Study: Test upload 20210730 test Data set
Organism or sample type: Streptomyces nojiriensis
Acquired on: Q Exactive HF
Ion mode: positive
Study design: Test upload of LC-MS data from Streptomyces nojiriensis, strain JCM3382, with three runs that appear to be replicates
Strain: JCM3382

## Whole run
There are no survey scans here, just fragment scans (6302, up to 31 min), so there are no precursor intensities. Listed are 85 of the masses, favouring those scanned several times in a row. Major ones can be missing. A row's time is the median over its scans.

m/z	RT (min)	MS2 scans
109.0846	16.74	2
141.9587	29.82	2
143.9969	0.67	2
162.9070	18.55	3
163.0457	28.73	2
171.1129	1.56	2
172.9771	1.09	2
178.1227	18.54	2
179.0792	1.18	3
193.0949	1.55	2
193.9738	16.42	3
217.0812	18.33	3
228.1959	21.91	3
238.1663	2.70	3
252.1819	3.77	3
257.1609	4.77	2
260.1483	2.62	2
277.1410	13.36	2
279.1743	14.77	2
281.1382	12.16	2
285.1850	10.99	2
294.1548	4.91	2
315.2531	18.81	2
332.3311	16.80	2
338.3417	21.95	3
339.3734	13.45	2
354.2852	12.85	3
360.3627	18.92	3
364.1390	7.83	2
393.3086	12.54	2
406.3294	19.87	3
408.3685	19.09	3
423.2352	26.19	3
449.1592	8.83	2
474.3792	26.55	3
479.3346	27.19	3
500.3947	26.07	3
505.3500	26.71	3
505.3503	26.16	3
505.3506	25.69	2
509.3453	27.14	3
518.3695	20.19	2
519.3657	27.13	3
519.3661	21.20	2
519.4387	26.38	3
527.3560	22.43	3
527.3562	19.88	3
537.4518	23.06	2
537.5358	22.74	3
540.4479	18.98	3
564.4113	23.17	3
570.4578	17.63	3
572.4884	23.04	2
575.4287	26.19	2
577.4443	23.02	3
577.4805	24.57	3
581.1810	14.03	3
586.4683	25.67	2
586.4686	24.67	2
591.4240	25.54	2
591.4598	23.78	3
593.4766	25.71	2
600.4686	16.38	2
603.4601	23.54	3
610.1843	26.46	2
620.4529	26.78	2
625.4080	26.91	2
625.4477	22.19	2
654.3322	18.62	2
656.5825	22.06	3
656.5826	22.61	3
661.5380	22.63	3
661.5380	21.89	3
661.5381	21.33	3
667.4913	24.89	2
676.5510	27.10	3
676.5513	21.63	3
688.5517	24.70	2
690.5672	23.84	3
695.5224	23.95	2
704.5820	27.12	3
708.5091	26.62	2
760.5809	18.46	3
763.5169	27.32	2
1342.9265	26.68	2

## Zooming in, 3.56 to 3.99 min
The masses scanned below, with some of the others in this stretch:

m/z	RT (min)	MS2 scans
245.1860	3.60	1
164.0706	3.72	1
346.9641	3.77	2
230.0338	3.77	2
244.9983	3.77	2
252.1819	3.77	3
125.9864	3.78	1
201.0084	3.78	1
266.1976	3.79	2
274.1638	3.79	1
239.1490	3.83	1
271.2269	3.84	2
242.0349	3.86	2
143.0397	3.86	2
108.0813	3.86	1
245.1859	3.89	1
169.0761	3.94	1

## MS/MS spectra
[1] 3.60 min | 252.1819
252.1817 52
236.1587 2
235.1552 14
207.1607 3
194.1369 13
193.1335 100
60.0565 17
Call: Likely formula C12H21N5O ([M+H]+, ion C12H22N5O+). Estimated probability 0.97.
Candidates for C12H21N5O [M+H]+, with the chance of each: Arglecin, CC(C)Cc1ncc(CCCNC(=N)N)[nH]c1=O, p=21%; CC(C)C1C(=O)C(CCCNC(=N)N)=NC=C1N, p=8%; C=C1NC(CCCN=C(N)N)C(=O)N2CCCC12 (in silico), p=3%; not listed, p=68%

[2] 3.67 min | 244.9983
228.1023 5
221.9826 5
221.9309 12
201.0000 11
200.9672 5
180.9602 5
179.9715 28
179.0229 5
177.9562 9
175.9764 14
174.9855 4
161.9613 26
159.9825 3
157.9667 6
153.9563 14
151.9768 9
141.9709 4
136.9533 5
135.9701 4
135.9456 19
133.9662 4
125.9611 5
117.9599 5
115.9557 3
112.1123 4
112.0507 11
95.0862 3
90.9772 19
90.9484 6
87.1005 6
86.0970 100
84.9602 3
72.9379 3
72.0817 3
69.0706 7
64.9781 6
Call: Likely inorganic or metal-containing ion. Estimated probability 0.80.

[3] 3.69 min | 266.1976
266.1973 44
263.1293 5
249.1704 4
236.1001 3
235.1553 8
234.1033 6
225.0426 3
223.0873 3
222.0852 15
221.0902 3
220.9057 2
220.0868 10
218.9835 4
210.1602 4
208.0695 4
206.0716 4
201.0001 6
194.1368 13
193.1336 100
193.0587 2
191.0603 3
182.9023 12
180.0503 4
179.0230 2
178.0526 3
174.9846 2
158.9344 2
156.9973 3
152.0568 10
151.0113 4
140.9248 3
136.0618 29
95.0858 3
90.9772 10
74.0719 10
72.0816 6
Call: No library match. Tentative formulas, best first: C13H24N5O+ 0.33. Fragments with one fitting formula: 136.0618 C5H6N5+.

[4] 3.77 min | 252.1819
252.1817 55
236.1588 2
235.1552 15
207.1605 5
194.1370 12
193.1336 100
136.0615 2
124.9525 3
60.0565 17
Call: Likely formula C12H21N5O ([M+H]+, ion C12H22N5O+). Estimated probability 0.96.
Candidates for C12H21N5O [M+H]+, with the chance of each: Arglecin, CC(C)Cc1ncc(CCCNC(=N)N)[nH]c1=O, p=21%; CC(C)C1C(=O)C(CCCNC(=N)N)=NC=C1N, p=8%; C=C1NC(CCCN=C(N)N)C(=O)N2CCCC12 (in silico), p=3%; not listed, p=68%

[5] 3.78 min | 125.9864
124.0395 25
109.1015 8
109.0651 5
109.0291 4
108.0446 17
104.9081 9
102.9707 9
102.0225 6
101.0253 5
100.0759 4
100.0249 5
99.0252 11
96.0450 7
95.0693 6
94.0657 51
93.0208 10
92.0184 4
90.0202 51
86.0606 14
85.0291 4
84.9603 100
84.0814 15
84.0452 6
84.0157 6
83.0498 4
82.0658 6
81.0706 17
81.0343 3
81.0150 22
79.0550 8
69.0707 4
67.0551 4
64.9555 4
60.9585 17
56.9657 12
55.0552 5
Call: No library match. No formula scored well.

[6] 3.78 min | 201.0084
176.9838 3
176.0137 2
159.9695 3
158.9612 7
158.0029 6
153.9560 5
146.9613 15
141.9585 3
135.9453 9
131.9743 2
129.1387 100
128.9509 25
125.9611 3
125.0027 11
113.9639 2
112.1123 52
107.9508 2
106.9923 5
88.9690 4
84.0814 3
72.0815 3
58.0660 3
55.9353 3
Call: Probably not a sample metabolite as such: iron adduct ion, FeC6H11NO3+. Estimated probability 0.96.

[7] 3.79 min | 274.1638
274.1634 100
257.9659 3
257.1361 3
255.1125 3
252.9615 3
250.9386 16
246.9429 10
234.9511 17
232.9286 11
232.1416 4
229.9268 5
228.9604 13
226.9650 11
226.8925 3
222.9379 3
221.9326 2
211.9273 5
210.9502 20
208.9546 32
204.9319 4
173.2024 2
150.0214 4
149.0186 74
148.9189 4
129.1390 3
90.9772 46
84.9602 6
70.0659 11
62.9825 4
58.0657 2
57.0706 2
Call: Appears at about the same time as scan 1, and the two masses fit one molecule, C12H21N5O, as [M+H]+ there and [M+Na]+ here. So this ion is probably C12H21N5NaO+.

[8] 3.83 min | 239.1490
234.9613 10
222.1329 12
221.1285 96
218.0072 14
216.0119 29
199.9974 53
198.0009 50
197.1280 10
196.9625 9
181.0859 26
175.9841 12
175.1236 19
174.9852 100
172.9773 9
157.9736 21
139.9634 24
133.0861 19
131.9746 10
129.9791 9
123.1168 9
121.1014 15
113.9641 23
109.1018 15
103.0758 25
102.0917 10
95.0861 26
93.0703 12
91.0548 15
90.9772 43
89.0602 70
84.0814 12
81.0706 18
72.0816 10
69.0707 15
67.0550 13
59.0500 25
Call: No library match. No formula scored well. Fragments with one fitting formula: 133.0861 C6H13O3+, 103.0758 C5H11O2+, 102.0917 C5H12NO+, 89.0602 C4H9O2+.

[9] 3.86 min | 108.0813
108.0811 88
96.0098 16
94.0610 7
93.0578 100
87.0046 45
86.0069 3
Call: Likely N-Methylaniline, CNc1ccccc1 or a close isomer (C7H9N, [M+H]+). Estimated probability 0.83. Class: Organonitrogen compounds.
Candidates for C7H9N [M+H]+, with the chance of each: N-Methylaniline, CNc1ccccc1, p=23%; not listed, p=77%

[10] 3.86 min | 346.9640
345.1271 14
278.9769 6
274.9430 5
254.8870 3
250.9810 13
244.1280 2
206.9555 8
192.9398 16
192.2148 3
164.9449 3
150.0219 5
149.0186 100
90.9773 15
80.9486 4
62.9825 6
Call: Likely inorganic or metal-containing ion. Estimated probability 0.80.

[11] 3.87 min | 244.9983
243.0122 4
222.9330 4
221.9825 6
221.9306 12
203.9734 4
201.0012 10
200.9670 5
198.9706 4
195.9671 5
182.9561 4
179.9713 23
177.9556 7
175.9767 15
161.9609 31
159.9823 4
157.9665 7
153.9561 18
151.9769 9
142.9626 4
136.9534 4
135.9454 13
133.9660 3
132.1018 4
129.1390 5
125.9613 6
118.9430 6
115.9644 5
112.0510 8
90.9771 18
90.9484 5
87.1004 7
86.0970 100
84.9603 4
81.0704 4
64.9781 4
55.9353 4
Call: Likely inorganic or metal-containing ion. Estimated probability 0.80.

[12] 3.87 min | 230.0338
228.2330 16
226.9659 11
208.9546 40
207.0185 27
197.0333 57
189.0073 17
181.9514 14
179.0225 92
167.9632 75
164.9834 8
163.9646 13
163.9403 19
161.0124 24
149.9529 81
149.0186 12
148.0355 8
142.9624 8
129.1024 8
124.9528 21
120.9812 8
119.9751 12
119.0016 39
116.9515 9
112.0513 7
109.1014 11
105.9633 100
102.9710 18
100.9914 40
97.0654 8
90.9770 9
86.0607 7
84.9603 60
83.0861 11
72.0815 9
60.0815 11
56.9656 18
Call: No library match. No formula scored well. Precursor loses C5H7NO3 to 100.9914. Fragments with one fitting formula: 97.0654 C6H9O+, 86.0607 C4H8NO+.

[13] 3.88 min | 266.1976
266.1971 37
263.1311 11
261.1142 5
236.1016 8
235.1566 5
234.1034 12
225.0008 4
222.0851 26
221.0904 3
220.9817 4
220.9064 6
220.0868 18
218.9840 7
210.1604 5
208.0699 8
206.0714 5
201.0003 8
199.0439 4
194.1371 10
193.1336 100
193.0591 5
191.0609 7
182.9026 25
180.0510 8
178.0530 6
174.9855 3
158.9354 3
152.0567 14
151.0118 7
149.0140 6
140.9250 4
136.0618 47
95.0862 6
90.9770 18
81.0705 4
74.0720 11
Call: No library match. No formula scored well. Fragments with one fitting formula: 136.0618 C5H6N5+.

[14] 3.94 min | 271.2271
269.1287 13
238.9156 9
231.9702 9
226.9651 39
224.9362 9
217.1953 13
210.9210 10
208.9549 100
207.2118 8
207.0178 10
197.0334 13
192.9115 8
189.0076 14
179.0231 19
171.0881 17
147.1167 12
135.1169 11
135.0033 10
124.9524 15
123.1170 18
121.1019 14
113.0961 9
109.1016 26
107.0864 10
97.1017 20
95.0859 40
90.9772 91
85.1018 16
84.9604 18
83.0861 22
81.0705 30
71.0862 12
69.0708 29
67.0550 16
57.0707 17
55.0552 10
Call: Ion formula probably C16H31O3+. Much of the strong signal is not assigned to this ion.

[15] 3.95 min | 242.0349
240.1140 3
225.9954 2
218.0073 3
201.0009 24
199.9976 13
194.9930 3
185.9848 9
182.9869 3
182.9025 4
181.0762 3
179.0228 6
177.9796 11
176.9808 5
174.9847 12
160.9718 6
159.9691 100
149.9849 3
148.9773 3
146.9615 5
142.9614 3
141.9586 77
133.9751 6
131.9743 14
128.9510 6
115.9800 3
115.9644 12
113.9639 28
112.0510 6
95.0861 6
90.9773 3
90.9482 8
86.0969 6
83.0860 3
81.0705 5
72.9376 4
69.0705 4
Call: Likely inorganic or metal-containing ion. Estimated probability 0.80.

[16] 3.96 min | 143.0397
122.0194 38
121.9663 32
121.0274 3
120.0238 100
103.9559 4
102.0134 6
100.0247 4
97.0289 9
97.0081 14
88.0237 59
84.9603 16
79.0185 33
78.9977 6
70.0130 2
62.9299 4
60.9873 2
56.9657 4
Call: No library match. No formula scored well.

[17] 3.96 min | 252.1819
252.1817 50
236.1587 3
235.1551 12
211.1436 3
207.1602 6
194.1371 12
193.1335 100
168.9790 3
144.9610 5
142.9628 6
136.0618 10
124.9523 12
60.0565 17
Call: Likely formula C12H21N5O ([M+H]+, ion C12H22N5O+). Estimated probability 0.93.
Candidates for C12H21N5O [M+H]+, with the chance of each: Arglecin, CC(C)Cc1ncc(CCCNC(=N)N)[nH]c1=O, p=21%; CC(C)C1C(=O)C(CCCNC(=N)N)=NC=C1N, p=8%; C=C1NC(CCCN=C(N)N)C(=O)N2CCCC12 (in silico), p=3%; not listed, p=68%

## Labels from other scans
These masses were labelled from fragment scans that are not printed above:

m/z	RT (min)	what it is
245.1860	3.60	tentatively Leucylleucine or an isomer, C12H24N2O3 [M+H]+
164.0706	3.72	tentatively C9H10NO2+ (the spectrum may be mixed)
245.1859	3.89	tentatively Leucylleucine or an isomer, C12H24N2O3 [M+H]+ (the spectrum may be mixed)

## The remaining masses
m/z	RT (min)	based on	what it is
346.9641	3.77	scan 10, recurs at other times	probably an inorganic or metal-containing ion (perhaps background, or a peak's tail)
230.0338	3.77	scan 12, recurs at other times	no label (perhaps background, or a peak's tail)
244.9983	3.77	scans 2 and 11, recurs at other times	probably an inorganic or metal-containing ion (perhaps background, or a peak's tail)
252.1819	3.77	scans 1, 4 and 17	probably C12H21N5O [M+H]+
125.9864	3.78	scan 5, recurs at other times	no label (perhaps background, or a peak's tail)
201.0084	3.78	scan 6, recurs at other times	probably an iron adduct ion (perhaps background, or a peak's tail)
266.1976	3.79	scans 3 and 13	no label
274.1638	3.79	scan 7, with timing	probably [M+Na]+ of the molecule that gives 252.1819 (C12H21N5O)
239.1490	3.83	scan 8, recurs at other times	no label (perhaps background, or a peak's tail)
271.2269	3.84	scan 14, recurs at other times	tentatively C16H31O3+ (the spectrum may be mixed) (perhaps background, or a peak's tail)
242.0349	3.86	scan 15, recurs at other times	probably an inorganic or metal-containing ion (perhaps background, or a peak's tail)
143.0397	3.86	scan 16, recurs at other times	no label (perhaps background, or a peak's tail)
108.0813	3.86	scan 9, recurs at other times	likely N-Methylaniline or an isomer, C7H9N [M+H]+ (perhaps background, or a peak's tail)
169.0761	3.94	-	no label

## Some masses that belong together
- At 3.77 min, 2 masses probably come from one molecule, C12H21N5O: 252.1819 [M+H]+ and 274.1638 [M+Na]+.